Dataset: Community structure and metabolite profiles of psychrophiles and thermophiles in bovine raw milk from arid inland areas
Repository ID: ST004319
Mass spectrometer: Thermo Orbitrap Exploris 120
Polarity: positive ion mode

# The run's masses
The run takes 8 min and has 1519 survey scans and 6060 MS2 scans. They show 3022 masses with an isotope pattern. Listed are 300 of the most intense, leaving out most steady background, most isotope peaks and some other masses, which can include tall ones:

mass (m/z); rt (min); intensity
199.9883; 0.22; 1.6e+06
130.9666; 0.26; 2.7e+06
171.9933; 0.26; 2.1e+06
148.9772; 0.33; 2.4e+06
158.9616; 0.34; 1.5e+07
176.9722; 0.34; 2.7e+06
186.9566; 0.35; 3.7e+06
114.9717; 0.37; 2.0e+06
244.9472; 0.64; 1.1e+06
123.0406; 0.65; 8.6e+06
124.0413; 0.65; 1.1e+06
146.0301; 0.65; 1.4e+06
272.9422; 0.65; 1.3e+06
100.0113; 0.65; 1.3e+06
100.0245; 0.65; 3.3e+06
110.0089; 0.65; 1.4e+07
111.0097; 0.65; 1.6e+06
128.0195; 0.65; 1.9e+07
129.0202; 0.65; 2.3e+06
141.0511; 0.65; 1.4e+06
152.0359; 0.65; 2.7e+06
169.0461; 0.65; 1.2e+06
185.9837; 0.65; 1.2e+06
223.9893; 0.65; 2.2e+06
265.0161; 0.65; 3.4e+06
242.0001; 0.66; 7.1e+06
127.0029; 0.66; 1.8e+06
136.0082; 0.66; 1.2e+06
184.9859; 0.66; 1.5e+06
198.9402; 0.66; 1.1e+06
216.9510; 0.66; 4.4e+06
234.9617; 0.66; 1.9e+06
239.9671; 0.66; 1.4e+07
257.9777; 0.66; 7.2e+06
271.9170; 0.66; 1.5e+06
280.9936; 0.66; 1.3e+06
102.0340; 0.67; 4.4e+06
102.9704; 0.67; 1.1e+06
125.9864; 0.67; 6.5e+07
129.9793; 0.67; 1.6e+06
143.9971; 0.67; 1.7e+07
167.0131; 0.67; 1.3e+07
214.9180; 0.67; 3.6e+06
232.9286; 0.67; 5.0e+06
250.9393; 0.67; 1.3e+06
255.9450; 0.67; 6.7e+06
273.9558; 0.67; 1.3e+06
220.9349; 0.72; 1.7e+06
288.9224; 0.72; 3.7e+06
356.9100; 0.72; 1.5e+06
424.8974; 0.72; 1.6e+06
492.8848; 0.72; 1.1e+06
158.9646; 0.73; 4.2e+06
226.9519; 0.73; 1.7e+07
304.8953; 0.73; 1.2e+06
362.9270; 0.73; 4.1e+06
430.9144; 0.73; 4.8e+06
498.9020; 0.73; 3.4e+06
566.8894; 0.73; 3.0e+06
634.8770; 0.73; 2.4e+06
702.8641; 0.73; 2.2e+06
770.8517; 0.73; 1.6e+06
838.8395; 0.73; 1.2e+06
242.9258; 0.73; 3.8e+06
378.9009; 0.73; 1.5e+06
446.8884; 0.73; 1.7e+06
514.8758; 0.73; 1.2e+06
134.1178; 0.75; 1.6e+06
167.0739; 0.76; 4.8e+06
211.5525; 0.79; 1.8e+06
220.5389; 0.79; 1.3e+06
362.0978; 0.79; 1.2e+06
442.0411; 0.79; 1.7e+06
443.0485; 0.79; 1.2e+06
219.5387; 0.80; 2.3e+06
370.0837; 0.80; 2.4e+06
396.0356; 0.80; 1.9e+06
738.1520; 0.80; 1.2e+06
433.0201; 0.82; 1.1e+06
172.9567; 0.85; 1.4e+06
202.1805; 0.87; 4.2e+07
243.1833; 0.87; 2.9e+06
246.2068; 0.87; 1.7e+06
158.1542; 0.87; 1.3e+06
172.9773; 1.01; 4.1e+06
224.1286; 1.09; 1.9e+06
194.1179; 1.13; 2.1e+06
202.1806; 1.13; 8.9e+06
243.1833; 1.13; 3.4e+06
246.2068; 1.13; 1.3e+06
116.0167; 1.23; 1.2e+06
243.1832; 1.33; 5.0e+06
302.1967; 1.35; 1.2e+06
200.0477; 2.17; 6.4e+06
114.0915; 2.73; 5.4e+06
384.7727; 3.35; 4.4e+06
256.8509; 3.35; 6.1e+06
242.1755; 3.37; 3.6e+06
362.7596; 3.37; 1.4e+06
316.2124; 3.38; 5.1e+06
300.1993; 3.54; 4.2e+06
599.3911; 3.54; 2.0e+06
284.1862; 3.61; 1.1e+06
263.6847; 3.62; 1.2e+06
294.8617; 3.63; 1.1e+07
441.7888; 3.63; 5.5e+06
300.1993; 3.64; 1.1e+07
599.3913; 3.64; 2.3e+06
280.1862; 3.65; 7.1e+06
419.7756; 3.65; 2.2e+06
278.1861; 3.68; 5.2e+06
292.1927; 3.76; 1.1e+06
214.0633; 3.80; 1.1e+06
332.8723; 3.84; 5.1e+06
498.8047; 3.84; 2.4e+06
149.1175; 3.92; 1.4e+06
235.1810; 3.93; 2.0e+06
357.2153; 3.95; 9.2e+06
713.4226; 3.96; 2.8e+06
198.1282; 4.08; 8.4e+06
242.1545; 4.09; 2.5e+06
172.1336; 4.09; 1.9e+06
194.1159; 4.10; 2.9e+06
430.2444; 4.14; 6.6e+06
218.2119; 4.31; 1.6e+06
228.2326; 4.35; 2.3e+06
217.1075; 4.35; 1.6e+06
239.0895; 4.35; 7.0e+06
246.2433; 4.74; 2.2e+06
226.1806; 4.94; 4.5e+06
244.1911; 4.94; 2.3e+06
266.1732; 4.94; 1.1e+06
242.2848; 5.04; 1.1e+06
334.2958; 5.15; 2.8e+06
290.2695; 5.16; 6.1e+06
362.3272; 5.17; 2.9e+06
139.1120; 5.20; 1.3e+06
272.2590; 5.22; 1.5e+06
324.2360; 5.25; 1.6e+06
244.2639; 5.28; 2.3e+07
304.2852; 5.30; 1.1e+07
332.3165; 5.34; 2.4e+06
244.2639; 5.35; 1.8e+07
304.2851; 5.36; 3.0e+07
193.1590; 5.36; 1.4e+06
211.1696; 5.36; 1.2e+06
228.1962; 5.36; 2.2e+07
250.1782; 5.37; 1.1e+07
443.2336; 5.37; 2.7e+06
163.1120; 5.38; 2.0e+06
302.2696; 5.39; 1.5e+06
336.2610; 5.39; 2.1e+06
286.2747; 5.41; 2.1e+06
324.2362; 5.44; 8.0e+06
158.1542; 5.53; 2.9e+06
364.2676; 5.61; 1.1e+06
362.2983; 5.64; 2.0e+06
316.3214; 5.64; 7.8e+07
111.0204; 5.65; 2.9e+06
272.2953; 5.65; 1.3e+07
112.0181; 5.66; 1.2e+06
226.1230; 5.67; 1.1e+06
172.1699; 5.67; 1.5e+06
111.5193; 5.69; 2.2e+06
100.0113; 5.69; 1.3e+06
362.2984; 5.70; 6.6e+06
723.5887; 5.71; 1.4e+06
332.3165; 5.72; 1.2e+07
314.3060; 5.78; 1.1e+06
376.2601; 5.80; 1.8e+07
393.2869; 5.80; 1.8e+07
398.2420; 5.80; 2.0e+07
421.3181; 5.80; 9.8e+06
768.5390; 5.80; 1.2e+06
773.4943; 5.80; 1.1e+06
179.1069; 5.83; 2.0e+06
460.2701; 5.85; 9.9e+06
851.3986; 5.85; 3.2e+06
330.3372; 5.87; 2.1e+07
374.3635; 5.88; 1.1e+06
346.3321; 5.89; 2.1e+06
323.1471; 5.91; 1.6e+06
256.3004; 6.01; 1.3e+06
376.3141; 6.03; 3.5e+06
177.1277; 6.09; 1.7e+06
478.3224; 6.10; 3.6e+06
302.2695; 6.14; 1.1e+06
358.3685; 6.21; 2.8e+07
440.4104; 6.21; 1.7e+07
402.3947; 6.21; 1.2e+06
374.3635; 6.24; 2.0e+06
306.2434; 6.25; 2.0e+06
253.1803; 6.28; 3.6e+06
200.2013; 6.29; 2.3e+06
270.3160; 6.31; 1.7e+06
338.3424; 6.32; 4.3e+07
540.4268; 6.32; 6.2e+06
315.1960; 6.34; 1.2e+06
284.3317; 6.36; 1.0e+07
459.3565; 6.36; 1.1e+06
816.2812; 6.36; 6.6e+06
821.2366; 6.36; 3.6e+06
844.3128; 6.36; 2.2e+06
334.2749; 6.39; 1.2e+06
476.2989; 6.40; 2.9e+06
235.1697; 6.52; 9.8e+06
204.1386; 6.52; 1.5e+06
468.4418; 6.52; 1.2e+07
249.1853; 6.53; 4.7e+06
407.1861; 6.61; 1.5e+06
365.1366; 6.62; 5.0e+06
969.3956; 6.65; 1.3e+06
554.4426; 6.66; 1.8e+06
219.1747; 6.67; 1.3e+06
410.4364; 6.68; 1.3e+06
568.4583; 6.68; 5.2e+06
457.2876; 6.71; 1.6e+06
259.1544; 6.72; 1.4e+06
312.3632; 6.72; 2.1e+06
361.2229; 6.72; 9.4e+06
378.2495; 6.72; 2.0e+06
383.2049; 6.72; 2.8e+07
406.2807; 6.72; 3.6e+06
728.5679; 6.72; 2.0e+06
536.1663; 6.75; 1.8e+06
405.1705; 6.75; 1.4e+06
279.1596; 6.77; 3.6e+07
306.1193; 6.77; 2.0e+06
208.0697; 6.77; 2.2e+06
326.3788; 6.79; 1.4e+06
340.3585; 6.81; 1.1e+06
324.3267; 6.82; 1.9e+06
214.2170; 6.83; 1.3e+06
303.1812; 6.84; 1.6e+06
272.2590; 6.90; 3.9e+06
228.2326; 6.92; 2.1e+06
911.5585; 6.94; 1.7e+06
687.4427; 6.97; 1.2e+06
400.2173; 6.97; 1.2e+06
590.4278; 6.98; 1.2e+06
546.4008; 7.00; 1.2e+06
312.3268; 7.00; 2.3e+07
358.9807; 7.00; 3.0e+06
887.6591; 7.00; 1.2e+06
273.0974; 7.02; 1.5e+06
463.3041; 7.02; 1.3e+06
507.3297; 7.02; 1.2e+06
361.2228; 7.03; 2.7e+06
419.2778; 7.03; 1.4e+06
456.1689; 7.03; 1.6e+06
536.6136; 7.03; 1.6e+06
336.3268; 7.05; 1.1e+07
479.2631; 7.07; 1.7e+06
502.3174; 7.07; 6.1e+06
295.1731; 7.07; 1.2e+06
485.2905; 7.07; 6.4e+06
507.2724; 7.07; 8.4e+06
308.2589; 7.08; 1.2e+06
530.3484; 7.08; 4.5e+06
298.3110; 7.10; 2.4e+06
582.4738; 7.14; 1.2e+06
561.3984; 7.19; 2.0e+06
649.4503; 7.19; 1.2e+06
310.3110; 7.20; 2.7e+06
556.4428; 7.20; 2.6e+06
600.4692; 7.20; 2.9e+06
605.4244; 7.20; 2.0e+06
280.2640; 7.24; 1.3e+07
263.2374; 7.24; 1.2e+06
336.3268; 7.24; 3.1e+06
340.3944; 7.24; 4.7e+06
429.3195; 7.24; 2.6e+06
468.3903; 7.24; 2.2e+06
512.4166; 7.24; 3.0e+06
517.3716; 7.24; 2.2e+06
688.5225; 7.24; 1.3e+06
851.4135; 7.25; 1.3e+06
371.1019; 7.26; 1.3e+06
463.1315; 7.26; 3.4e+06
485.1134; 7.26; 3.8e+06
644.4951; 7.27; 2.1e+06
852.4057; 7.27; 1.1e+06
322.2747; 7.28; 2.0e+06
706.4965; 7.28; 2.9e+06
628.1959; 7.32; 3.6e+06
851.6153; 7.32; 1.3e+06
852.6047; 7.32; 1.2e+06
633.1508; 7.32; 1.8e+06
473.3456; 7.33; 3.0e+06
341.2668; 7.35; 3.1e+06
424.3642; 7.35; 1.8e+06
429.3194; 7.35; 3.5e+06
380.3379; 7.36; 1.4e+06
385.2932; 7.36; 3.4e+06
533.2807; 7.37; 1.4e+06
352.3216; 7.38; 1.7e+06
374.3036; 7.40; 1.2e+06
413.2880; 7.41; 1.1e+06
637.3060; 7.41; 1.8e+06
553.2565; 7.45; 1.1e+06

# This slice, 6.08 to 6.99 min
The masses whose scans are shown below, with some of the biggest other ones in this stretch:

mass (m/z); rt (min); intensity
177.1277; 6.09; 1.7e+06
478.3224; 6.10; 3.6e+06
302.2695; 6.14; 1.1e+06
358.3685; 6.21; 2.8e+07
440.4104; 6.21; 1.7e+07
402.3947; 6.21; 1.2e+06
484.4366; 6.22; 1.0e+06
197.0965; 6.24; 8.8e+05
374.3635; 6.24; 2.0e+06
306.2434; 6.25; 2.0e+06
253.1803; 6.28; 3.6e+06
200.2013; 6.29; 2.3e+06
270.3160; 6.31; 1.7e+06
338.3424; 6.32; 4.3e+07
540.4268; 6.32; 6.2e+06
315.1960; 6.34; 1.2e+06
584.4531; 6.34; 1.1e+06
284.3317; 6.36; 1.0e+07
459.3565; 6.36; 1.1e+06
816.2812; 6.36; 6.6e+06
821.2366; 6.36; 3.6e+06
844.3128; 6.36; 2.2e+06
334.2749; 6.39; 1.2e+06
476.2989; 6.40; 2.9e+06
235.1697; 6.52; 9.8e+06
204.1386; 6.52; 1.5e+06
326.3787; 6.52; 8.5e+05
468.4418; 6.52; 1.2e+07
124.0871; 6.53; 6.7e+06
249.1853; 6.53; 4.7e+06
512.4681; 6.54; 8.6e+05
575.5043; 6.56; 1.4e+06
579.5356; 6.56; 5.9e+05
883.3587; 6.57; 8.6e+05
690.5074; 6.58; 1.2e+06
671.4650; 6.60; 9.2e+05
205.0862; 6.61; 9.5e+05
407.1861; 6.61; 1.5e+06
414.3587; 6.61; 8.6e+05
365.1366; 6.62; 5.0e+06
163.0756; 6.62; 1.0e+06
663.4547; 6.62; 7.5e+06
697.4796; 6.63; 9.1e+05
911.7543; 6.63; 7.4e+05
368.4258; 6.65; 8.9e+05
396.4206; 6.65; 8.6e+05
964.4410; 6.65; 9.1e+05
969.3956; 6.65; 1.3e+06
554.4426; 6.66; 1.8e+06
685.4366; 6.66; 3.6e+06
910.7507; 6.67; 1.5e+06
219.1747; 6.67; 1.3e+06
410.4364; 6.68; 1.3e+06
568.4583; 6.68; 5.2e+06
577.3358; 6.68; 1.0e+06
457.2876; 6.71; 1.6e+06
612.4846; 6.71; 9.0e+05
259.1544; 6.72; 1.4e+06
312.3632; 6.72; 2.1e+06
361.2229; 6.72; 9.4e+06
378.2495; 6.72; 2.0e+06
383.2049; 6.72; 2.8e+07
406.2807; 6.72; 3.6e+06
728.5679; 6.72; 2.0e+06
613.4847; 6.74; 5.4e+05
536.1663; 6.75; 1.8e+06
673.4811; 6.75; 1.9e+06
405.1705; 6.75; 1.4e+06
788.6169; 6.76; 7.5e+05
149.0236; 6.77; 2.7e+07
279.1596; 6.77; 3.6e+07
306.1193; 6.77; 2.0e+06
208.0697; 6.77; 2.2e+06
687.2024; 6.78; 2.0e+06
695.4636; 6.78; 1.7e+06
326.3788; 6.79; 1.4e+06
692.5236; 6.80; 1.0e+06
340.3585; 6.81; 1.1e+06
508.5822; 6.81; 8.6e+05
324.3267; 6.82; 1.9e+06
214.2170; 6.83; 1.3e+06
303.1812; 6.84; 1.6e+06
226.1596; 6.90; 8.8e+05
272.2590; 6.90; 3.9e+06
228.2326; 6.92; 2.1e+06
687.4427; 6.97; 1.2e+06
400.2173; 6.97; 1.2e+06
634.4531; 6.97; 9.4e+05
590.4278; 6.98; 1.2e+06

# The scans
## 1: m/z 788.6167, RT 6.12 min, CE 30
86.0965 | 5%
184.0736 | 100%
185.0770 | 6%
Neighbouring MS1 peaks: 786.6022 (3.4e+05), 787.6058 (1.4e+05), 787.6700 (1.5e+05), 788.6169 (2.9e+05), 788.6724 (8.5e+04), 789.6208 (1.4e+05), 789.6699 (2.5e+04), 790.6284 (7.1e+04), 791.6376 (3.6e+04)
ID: Lipid PC 36:1 (C44H86NO8P, [M+H]+); chains and positions are not fixed.
Assigned peaks: 86.0965 C5H12N+; 184.0736 C5H15NO4P+

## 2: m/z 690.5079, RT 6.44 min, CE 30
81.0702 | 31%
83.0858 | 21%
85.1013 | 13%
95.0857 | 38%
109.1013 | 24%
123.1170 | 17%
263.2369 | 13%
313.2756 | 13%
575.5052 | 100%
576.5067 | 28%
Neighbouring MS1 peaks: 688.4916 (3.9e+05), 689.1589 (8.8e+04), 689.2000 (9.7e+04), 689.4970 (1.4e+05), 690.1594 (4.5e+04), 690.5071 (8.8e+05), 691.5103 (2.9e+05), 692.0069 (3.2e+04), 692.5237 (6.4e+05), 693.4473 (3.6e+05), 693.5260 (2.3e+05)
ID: Composition C37H73NO8P+; not identified further.
Assigned peaks: 81.0702 C6H9+; 83.0858 C6H11+; 85.1013 C6H13+; 95.0857 C7H11+; 109.1013 C8H13+; 123.1170 C9H15+; 263.2369 C18H31O+

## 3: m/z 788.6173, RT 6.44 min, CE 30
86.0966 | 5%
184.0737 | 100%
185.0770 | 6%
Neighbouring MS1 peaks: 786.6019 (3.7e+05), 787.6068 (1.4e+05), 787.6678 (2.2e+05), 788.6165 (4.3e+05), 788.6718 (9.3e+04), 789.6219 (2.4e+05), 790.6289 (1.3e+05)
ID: Lipid PC 36:1 (C44H86NO8P, [M+H]+); chains and positions are not fixed.
Assigned peaks: 86.0966 C5H12N+; 184.0737 C5H15NO4P+

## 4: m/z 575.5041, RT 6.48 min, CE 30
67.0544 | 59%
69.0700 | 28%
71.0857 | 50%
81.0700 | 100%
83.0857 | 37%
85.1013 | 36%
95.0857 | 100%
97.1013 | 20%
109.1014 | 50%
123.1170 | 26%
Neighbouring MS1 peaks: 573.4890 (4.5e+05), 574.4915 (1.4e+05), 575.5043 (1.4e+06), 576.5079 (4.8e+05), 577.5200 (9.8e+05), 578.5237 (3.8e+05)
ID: Composition C37H67O4+; not identified further.
Assigned peaks: 67.0544 C5H7+; 69.0700 C5H9+; 71.0857 C5H11+; 81.0700 C6H9+; 83.0857 C6H11+; 85.1013 C6H13+; 95.0857 C7H11+; 97.1013 C7H13+; 109.1014 C8H13+; 123.1170 C9H15+

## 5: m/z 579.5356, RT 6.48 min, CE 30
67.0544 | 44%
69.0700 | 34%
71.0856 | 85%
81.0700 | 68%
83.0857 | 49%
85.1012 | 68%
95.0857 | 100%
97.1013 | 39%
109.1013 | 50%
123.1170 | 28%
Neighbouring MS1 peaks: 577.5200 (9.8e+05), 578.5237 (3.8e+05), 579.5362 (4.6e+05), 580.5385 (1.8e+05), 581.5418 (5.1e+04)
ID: Composition C37H71O4+; not identified further. Class: Glycerolipids.
Assigned peaks: 67.0544 C5H7+; 69.0700 C5H9+; 71.0856 C5H11+; 81.0700 C6H9+; 83.0857 C6H11+; 85.1012 C6H13+; 95.0857 C7H11+; 97.1013 C7H13+; 109.1013 C8H13+; 123.1170 C9H15+

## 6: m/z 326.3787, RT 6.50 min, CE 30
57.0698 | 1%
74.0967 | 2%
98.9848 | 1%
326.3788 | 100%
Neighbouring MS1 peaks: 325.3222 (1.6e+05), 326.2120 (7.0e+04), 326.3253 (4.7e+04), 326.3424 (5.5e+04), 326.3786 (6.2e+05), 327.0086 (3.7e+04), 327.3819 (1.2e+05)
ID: Composition C22H48N+; not identified further.
Assigned peaks: 57.0698 C4H9+; 74.0967 C4H12N+; 326.3788 C22H48N+ (precursor)

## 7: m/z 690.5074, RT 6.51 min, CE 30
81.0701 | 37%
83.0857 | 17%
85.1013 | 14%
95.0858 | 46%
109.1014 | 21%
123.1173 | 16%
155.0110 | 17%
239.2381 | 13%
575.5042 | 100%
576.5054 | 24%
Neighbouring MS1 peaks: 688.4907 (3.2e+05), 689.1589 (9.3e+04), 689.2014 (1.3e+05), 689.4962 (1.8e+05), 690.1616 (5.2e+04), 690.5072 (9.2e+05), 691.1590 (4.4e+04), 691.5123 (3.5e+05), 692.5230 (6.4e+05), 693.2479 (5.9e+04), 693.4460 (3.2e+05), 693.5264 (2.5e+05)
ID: Composition C37H73NO8P+; not identified further. Class: Glycerophospholipids.
Assigned peaks: 81.0701 C6H9+; 83.0857 C6H11+; 85.1013 C6H13+; 95.0858 C7H11+; 109.1014 C8H13+; 123.1173 C9H15+; 155.0110 C3H8O5P+; 239.2381 C16H31O+

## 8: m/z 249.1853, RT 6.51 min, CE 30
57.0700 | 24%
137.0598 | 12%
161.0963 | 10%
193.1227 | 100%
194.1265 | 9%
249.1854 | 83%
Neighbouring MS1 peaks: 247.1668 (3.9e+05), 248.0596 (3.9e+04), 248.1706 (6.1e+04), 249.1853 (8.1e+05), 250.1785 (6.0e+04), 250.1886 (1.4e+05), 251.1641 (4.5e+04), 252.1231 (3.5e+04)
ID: Composition C16H25O2+; not identified further.
Assigned peaks: 57.0700 C4H9+; 137.0598 C8H9O2+; 161.0963 C11H13O+; 193.1227 C12H17O2+; 249.1854 C16H25O2+ (precursor)

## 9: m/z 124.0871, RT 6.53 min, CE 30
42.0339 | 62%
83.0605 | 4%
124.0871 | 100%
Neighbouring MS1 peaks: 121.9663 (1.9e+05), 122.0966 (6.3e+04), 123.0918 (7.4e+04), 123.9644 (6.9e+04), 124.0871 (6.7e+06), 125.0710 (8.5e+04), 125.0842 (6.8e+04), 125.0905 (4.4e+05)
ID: Likely formula C6H9N3 ([M+H]+, ion C6H10N3+).
Assigned peaks: 42.0339 C2H4N+; 83.0605 C4H7N2+; 124.0871 C6H10N3+ (precursor)
Structure candidates for C6H9N3 [M+H]+, most likely first: 2,4,6-trimethyl-1,3,5-triazine, Cc1nc(C)nc(C)n1: 43%; 3,3'-Iminobispropanenitrile, N#CCCNCCC#N: 10%; 2,5-dimethylpyrimidin-4-amine, Cc1ncc(C)c(N)n1: 3%; other: 44%

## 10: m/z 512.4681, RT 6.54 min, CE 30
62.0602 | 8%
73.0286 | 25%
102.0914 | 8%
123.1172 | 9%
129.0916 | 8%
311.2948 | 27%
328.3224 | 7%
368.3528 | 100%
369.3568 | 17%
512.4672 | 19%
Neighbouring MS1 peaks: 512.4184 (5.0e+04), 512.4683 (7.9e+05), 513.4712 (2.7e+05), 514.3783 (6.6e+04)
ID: Composition C31H62NO4+; not identified further.
Assigned peaks: 62.0602 C2H8NO+; 73.0286 C3H5O2+; 102.0914 C5H12NO+; 123.1172 C9H15+; 129.0916 C7H13O2+; 311.2948 C20H39O2+; 328.3224 C20H42NO2+; 368.3528 C23H46NO2+; 512.4672 C31H62NO4+ (precursor)

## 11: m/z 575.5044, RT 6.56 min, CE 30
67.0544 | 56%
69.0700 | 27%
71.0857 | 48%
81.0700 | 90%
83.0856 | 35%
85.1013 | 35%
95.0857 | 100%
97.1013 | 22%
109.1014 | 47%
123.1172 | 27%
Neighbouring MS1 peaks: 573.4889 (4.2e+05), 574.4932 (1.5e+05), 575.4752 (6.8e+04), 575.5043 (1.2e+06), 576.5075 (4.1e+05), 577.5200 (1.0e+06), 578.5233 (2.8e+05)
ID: Composition C37H67O4+; not identified further. Class: Glycerolipids.
Assigned peaks: 67.0544 C5H7+; 69.0700 C5H9+; 71.0857 C5H11+; 81.0700 C6H9+; 83.0856 C6H11+; 85.1013 C6H13+; 95.0857 C7H11+; 97.1013 C7H13+; 109.1014 C8H13+; 123.1172 C9H15+

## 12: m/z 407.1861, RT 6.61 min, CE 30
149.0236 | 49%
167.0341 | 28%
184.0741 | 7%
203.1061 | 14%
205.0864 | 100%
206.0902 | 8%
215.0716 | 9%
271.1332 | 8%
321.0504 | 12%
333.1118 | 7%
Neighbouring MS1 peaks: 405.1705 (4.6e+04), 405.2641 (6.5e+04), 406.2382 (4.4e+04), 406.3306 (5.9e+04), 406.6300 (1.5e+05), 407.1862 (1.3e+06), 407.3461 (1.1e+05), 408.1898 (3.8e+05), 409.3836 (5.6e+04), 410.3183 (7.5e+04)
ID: Composition C25H27O5+; not identified further.
Assigned peaks: 149.0236 C8H5O3+; 167.0341 C8H7O4+; 203.1061 C13H15O2+; 205.0864 C12H13O3+; 215.0716 C13H11O3+; 271.1332 C17H19O3+; 333.1118 C21H17O4+

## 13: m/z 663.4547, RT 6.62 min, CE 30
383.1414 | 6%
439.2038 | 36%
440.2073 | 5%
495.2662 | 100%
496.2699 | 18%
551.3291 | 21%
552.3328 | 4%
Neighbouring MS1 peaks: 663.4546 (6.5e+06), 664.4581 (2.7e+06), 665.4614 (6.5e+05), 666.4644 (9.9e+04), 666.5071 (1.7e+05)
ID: [M+H]+ of C42H63O4P, probably Tris(2,4-di-tert-butylphenyl)phosphate, CC(C)(C)c1ccc(OP(=O)(Oc2ccc(C(C)(C)C)cc2C(C)(C)C)Oc2ccc(C(C)(C)C)cc2C(C)(C)C)c(C(C)(C)C)c1. Class: Organic phosphoric acids and derivatives.
Assigned peaks: 383.1414 C22H24O4P+; 439.2038 C26H32O4P+; 495.2662 C30H40O4P+; 551.3291 C34H48O4P+
Structure candidates for C42H63O4P [M+H]+, most likely first: Tris(2,4-di-tert-butylphenyl)phosphate, CC(C)(C)c1ccc(OP(=O)(Oc2ccc(C(C)(C)C)cc2C(C)(C)C)Oc2ccc(C(C)(C)C)cc2C(C)(C)C)c(C(C)(C)C)c1: 83%; other: 17%

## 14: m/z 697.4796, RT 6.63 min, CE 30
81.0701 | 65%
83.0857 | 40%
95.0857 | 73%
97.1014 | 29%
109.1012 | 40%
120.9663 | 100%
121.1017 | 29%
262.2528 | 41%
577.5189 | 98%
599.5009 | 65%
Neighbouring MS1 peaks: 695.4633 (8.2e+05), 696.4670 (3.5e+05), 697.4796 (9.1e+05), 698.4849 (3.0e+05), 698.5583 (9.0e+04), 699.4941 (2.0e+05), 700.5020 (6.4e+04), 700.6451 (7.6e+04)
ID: Composition C39H70O8P+; not identified further. Class: Glycerophospholipids. A better scan would help confirm this.
Assigned peaks: 81.0701 C6H9+; 83.0857 C6H11+; 95.0857 C7H11+; 97.1014 C7H13+; 109.1012 C8H13+; 121.1017 C9H13+; 577.5189 C37H69O4+

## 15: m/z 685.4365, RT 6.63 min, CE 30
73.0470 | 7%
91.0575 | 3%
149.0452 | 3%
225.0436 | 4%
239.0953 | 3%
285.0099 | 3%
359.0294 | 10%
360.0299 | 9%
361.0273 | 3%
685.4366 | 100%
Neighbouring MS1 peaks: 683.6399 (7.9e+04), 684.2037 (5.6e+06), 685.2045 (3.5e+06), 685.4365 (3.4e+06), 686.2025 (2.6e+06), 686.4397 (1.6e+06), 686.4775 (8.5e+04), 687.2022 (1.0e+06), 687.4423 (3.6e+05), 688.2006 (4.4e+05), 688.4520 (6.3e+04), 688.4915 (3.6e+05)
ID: Likely siloxane background ion. The spectrum may be mixed.

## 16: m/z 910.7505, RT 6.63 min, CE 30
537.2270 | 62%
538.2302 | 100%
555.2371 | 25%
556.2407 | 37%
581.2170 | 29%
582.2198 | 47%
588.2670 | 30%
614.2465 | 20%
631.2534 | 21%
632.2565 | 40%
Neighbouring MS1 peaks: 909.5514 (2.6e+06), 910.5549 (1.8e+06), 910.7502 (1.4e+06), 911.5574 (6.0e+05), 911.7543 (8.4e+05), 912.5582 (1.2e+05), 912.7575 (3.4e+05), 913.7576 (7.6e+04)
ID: Composition C57H100NO7+; not identified further. A better scan would help confirm this. Some main peaks are unassigned, so the spectrum may be mixed. The spectrum may be mixed.

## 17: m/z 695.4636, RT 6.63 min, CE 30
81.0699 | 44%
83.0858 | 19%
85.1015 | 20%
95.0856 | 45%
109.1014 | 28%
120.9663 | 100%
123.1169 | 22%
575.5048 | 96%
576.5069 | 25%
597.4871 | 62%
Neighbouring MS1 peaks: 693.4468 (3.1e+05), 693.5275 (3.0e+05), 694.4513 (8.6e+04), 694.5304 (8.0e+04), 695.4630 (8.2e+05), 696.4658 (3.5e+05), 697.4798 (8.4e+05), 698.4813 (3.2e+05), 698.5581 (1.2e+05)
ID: Composition C37H69NaO8P+; not identified further.
Assigned peaks: 81.0699 C6H9+; 83.0858 C6H11+; 85.1015 C6H13+; 95.0856 C7H11+; 109.1014 C8H13+; 123.1169 C9H15+; 597.4871 C37H66NaO4+

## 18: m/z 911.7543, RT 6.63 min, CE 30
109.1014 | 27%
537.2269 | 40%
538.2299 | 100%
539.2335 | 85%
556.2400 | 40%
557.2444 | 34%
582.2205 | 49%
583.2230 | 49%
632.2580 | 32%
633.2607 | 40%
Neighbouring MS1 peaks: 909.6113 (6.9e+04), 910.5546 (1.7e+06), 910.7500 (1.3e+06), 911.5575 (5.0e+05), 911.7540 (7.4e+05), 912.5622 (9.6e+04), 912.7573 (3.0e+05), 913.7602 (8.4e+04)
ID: Composition C57H100NO7+; not identified further. What was isolated is the M+1 isotope of that ion.

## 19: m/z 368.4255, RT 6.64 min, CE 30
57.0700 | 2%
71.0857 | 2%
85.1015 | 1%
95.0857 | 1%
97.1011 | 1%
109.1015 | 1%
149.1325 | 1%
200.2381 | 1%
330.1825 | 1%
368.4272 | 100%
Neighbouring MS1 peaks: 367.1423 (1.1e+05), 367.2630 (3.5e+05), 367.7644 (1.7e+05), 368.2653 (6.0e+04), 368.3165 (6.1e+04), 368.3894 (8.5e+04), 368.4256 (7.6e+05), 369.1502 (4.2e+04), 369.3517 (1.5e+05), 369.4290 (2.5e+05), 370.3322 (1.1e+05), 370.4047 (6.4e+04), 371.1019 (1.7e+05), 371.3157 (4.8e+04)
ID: Composition C25H54N+; not identified further.
Assigned peaks: 57.0700 C4H9+; 71.0857 C5H11+; 85.1015 C6H13+; 97.1011 C7H13+; 200.2381 C13H30N+; 368.4272 C25H54N+ (precursor)

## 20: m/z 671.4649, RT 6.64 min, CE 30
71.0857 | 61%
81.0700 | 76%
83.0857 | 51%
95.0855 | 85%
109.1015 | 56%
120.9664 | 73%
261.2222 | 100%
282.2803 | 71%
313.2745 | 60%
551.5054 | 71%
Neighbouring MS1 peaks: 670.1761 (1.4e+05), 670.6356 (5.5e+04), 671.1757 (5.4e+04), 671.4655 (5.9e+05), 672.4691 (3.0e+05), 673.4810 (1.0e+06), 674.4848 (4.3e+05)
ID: Likely formula C37H67O8P ([M+H]+, ion C37H68O8P+). Class: Glycerophospholipids. A better scan would help confirm this.
Assigned peaks: 71.0857 C5H11+; 81.0700 C6H9+; 83.0857 C6H11+; 95.0855 C7H11+; 109.1015 C8H13+; 261.2222 C18H29O+; 313.2745 C19H37O3+; 551.5054 C35H67O4+

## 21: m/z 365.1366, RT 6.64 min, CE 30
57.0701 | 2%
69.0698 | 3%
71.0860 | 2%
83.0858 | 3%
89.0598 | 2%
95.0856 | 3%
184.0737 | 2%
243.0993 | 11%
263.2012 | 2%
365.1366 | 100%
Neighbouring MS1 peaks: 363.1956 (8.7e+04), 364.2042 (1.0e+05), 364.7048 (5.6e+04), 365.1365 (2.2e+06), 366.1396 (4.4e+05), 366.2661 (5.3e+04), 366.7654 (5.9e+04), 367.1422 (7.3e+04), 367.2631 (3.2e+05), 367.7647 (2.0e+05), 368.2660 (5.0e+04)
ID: Likely formula C20H22O5 ([M+Na]+, ion C20H22NaO5+).
Assigned peaks: 57.0701 C4H9+; 69.0698 C5H9+; 71.0860 C5H11+; 83.0858 C6H11+; 95.0856 C7H11+; 243.0993 C13H16NaO3+; 365.1366 C20H22NaO5+ (precursor)

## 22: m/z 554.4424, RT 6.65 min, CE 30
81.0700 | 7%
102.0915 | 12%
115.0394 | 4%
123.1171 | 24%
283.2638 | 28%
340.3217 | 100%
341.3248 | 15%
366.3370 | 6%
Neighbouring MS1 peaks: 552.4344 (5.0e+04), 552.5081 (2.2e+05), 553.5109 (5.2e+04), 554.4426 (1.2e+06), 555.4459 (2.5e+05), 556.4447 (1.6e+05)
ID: Composition C32H60NO6+; not identified further.
Assigned peaks: 81.0700 C6H9+; 102.0915 C5H12NO+; 115.0394 C5H7O3+; 123.1171 C9H15+; 283.2638 C18H35O2+; 340.3217 C21H42NO2+; 366.3370 C23H44NO2+

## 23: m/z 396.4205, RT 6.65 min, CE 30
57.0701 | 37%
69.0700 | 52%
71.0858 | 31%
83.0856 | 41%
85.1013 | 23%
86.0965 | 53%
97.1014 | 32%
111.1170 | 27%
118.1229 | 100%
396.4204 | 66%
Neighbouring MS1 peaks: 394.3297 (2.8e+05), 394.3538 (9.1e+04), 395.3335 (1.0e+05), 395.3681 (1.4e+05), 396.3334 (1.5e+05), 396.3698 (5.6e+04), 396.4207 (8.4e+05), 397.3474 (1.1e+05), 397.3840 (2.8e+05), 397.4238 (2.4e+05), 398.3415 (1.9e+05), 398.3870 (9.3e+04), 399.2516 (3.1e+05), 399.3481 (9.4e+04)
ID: Likely formula C26H53NO ([M+H]+, ion C26H54NO+). Class: Prenol lipids.
Assigned peaks: 57.0701 C4H9+; 69.0700 C5H9+; 71.0858 C5H11+; 83.0856 C6H11+; 85.1013 C6H13+; 86.0965 C5H12N+; 97.1014 C7H13+; 111.1170 C8H15+; 118.1229 C6H16NO+; 396.4204 C26H54NO+ (precursor)

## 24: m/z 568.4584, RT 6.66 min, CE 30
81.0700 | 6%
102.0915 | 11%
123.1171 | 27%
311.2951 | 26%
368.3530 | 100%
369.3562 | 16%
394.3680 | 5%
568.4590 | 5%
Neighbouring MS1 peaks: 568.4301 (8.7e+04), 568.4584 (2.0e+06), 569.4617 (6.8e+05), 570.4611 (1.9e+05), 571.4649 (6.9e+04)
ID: Composition C33H62NO6+; not identified further. Class: Fatty Acyls.
Assigned peaks: 81.0700 C6H9+; 102.0915 C5H12NO+; 123.1171 C9H15+; 311.2951 C20H39O2+; 368.3530 C23H46NO2+; 394.3680 C25H48NO2+; 568.4590 C33H62NO6+ (precursor)

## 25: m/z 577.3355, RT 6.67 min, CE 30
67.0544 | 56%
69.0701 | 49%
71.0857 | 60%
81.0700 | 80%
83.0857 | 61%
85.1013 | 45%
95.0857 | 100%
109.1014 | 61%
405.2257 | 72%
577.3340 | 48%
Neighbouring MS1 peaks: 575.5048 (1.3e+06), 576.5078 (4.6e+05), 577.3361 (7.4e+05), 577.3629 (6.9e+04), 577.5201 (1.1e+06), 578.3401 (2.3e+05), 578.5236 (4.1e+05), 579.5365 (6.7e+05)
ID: Ion formula probably C30H50NaO9+. The spectrum may be mixed.
Assigned peaks: 67.0544 C5H7+; 69.0701 C5H9+; 71.0857 C5H11+; 81.0700 C6H9+; 83.0857 C6H11+; 85.1013 C6H13+; 95.0857 C7H11+; 109.1014 C8H13+; 405.2257 C21H34NaO6+; 577.3340 C30H50NaO9+ (precursor)

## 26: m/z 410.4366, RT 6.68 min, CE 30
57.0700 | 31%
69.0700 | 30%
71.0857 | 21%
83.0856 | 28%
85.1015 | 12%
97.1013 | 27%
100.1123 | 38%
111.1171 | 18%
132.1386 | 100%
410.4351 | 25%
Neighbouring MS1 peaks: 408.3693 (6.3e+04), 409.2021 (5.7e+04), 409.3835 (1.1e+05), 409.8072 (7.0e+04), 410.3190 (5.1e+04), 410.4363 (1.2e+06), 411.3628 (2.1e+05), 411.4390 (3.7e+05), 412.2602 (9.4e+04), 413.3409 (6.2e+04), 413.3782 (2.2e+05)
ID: Likely formula C27H55NO ([M+H]+, ion C27H56NO+).
Assigned peaks: 57.0700 C4H9+; 69.0700 C5H9+; 71.0857 C5H11+; 83.0856 C6H11+; 85.1015 C6H13+; 97.1013 C7H13+; 100.1123 C6H14N+; 111.1171 C8H15+; 132.1386 C7H18NO+; 410.4351 C27H56NO+ (precursor)

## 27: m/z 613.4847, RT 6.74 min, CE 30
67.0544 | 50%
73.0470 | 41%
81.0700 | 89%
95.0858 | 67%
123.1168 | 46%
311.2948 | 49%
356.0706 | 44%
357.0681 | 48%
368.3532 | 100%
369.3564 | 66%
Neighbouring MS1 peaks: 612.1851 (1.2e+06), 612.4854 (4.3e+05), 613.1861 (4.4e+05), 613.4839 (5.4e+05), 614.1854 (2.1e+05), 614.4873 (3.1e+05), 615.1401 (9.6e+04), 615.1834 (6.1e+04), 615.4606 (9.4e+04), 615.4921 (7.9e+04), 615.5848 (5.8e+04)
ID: Ion formula probably C39H65O5+. The spectrum may be mixed.
Assigned peaks: 67.0544 C5H7+; 81.0700 C6H9+; 95.0858 C7H11+; 123.1168 C9H15+; 311.2948 C20H39O2+

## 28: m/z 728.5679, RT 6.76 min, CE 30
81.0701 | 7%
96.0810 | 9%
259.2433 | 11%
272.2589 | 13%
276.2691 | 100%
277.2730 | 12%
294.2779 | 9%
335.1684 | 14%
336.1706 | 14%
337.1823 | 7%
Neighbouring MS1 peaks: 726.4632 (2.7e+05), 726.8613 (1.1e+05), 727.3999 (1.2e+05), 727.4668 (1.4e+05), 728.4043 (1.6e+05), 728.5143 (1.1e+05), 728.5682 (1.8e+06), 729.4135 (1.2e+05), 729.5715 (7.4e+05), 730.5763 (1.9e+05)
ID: Likely the lipid HexCer 35:2;O3 (C41H77NO9, [M+H]+).
Assigned peaks: 81.0701 C6H9+; 96.0810 C6H10N+; 259.2433 C19H31+; 272.2589 C16H34NO2+; 276.2691 C19H34N+

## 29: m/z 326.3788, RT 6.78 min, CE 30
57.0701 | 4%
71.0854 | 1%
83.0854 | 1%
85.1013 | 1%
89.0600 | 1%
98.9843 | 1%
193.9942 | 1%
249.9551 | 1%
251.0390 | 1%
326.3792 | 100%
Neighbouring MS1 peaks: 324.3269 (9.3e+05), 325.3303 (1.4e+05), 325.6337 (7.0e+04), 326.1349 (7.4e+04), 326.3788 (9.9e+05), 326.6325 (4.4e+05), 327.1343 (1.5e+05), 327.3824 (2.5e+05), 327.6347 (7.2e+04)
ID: Composition C22H48N+; not identified further. Class: Organonitrogen compounds.
Assigned peaks: 57.0701 C4H9+; 71.0854 C5H11+; 83.0854 C6H11+; 85.1013 C6H13+; 326.3792 C22H48N+ (precursor)

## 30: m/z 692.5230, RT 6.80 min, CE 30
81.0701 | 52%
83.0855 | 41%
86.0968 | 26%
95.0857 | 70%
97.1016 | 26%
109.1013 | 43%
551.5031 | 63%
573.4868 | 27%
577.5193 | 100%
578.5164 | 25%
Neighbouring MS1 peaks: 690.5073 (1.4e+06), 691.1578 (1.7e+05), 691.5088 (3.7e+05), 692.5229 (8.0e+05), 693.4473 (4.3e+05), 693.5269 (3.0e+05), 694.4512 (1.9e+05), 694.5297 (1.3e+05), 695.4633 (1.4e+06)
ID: Composition C37H75NO8P+; not identified further. Class: Glycerophospholipids.
Assigned peaks: 81.0701 C6H9+; 83.0855 C6H11+; 86.0968 C5H12N+; 95.0857 C7H11+; 97.1016 C7H13+; 109.1013 C8H13+; 551.5031 C35H67O4+; 578.5164 C36H68NO4+

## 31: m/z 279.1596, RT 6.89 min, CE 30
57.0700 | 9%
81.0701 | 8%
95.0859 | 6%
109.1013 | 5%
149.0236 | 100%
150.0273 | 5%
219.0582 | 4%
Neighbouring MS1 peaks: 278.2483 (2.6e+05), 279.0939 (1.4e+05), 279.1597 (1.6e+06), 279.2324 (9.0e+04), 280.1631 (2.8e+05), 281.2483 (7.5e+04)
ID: Tentatively Dibutyl phthalate, CCCCOC(=O)c1ccccc1C(=O)OCCCC or a related isomer (C16H22O4, [M+H]+). Class: Benzene and substituted derivatives.
Assigned peaks: 57.0700 C4H9+; 81.0701 C6H9+; 95.0859 C7H11+; 109.1013 C8H13+; 149.0236 C8H5O3+

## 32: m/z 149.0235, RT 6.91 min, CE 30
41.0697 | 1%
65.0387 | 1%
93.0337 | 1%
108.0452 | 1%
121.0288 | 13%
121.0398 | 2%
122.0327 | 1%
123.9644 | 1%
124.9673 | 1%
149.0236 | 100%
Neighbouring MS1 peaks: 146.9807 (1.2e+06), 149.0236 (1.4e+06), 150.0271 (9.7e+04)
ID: Comes out with scan 31, which has this ion among its fragments, so it may be a piece formed before the scan. Going by this scan only: Composition C8H5O3+; not identified further. Possibly formed in the source.
Assigned peaks: 65.0387 C5H5+; 93.0337 C6H5O+; 121.0288 C7H5O2+; 149.0236 C8H5O3+ (precursor)

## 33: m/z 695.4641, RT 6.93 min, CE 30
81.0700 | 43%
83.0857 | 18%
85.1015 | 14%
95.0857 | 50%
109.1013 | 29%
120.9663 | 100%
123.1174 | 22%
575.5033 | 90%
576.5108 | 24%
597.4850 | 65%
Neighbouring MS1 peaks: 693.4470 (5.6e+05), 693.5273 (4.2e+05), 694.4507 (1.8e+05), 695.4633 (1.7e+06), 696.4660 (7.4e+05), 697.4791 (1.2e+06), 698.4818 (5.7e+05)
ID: Composition C37H69NaO8P+; not identified further. Class: Glycerophospholipids.
Assigned peaks: 81.0700 C6H9+; 83.0857 C6H11+; 85.1015 C6H13+; 95.0857 C7H11+; 109.1013 C8H13+; 123.1174 C9H15+; 575.5033 C35H68NaO4+; 597.4850 C37H66NaO4+

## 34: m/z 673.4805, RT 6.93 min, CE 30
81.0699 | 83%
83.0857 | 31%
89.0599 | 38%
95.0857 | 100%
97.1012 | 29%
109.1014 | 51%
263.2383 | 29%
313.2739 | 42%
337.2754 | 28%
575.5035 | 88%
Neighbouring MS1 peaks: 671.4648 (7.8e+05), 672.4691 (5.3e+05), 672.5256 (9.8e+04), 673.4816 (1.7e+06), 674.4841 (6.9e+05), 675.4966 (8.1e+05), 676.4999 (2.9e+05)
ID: Likely formula C37H69O8P ([M+H]+, ion C37H70O8P+). Class: Glycerophospholipids.
Assigned peaks: 81.0699 C6H9+; 83.0857 C6H11+; 95.0857 C7H11+; 97.1012 C7H13+; 109.1014 C8H13+; 263.2383 C18H31O+; 313.2739 C19H37O3+; 575.5035 C37H67O4+

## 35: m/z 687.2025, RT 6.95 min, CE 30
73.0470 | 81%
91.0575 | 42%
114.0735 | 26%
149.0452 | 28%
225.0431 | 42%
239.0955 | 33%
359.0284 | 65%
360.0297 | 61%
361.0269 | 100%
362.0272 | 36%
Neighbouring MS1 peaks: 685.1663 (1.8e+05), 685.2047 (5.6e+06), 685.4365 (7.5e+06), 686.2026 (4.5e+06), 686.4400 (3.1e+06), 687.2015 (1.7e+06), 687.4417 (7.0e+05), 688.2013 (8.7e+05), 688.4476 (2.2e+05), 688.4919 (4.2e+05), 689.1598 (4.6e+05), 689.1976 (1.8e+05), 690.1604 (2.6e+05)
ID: Likely siloxane background ion. The spectrum may be mixed.

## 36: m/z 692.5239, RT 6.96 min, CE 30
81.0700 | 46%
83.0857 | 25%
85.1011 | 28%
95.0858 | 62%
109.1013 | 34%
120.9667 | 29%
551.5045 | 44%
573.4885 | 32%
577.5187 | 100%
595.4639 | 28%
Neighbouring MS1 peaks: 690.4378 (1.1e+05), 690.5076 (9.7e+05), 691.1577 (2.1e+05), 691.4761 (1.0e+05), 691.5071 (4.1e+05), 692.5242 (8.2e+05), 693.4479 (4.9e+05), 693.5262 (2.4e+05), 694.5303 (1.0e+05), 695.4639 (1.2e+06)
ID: [M+H]+ of PE 32:0, C37H74NO8P (rule-based lipid annotation).
Assigned peaks: 81.0700 C6H9+; 83.0857 C6H11+; 85.1011 C6H13+; 95.0858 C7H11+; 109.1013 C8H13+; 551.5045 C35H67O4+

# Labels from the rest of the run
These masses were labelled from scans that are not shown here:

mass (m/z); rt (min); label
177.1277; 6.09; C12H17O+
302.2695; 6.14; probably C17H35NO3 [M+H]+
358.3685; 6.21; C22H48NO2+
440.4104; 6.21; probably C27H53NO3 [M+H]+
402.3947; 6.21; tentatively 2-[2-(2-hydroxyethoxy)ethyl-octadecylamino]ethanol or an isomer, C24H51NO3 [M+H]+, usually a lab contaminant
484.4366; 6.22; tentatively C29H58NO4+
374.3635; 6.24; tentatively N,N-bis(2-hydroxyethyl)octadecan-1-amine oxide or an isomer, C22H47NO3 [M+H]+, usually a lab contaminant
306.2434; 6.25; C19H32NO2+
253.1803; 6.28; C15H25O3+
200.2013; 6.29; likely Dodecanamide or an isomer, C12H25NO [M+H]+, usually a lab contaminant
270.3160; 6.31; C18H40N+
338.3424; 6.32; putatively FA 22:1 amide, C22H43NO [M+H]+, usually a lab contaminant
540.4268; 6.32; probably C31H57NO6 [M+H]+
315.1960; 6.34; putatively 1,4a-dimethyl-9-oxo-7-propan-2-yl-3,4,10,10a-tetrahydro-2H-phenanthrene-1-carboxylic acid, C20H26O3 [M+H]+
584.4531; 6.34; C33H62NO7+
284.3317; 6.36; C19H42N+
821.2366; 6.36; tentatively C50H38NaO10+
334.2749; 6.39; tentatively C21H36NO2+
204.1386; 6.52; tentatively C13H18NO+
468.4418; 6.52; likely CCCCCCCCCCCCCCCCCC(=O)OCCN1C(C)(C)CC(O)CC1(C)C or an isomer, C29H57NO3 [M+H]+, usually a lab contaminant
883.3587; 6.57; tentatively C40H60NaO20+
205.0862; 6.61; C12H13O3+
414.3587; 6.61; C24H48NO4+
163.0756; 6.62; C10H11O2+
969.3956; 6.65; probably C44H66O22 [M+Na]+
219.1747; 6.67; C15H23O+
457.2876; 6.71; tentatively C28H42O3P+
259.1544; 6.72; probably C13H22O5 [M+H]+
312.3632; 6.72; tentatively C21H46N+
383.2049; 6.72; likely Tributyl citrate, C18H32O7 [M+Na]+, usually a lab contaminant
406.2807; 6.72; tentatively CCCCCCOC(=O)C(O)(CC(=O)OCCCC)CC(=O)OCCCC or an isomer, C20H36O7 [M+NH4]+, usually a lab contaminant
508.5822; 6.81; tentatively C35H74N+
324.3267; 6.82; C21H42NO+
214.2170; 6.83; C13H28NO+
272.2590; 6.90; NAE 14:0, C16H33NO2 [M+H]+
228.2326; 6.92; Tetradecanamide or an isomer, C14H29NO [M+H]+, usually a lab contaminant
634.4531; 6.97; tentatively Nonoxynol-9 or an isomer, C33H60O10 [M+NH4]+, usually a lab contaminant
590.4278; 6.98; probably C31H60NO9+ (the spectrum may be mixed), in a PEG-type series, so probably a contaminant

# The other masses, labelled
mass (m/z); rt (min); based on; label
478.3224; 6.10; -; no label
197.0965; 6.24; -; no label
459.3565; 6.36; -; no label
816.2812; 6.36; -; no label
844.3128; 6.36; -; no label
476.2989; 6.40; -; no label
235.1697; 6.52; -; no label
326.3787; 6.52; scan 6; C22H48N+
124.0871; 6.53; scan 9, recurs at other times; probably C6H9N3 [M+H]+ (perhaps background, or a peak's tail)
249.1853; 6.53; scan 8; C16H25O2+
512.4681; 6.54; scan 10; C31H62NO4+
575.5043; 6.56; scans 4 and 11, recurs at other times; C37H67O4+ (perhaps background, or a peak's tail)
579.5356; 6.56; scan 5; C37H71O4+
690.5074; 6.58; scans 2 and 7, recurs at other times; C37H73NO8P+ (perhaps background, or a peak's tail)
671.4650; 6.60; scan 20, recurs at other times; probably C37H67O8P [M+H]+ (perhaps background, or a peak's tail)
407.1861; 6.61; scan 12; C25H27O5+
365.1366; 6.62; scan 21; probably C20H22O5 [M+Na]+
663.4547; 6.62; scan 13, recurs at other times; likely Tris(2,4-di-tert-butylphenyl)phosphate, C42H63O4P [M+H]+, usually a lab contaminant (perhaps background, or a peak's tail)
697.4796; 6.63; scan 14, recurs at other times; probably C39H70O8P+ (perhaps background, or a peak's tail)
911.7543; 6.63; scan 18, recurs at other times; perhaps an isotope peak of C57H100NO7+ (perhaps background, or a peak's tail)
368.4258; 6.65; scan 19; C25H54N+
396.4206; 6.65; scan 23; probably C26H53NO [M+H]+
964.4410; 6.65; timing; probably [M+NH4]+ of the molecule that gives 969.3956 (C44H66O22)
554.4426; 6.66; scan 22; C32H60NO6+
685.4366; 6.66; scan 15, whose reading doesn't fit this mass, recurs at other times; no label (perhaps background, or a peak's tail)
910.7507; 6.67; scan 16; probably C57H100NO7+ (the spectrum may be mixed)
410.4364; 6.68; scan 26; probably C27H55NO [M+H]+
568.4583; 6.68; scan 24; C33H62NO6+
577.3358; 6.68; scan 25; tentatively C30H50NaO9+ (the spectrum may be mixed)
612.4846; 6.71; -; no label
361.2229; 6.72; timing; probably [M+H]+ of the molecule that gives 383.2049 (likely Tributyl citrate), usually a lab contaminant
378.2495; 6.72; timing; probably [M+NH4]+ of the molecule that gives 383.2049 (likely Tributyl citrate), usually a lab contaminant
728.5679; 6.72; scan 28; likely HexCer 35:2;O3, C41H77NO9 [M+H]+
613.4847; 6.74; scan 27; tentatively C39H65O5+ (the spectrum may be mixed)
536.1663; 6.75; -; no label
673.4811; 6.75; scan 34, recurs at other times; probably C37H69O8P [M+H]+ (perhaps background, or a peak's tail)
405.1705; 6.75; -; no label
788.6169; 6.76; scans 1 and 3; PC 36:1, C44H86NO8P [M+H]+
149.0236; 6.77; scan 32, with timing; C8H5O3+, probably an in-source fragment of the molecule that gives 279.1596 (tentatively Dibutyl phthalate or an isomer), usually a lab contaminant
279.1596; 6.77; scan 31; tentatively Dibutyl phthalate or an isomer, C16H22O4 [M+H]+, usually a lab contaminant
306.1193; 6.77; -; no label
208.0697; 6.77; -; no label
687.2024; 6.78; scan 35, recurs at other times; probably a siloxane background ion (perhaps background, or a peak's tail)
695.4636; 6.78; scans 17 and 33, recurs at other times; C37H69NaO8P+ (perhaps background, or a peak's tail)
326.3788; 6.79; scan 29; C22H48N+
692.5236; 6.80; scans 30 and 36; PE 32:0, C37H74NO8P [M+H]+
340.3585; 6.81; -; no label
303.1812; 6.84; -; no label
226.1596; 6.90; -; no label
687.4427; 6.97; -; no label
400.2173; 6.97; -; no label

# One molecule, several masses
- At 6.65 min, 2 masses probably come from one molecule, C44H66O22: 969.3956 [M+Na]+ and 964.4410 [M+NH4]+.
- At 6.72 min, 3 masses probably come from one molecule, likely Tributyl citrate (C18H32O7), usually a lab contaminant: 383.2049 [M+Na]+, 361.2229 [M+H]+ and 378.2495 [M+NH4]+.
- At 6.77 min, 2 masses probably come from one molecule, tentatively Dibutyl phthalate or an isomer (C16H22O4), usually a lab contaminant: 279.1596 [M+H]+ and 149.0236 fragment.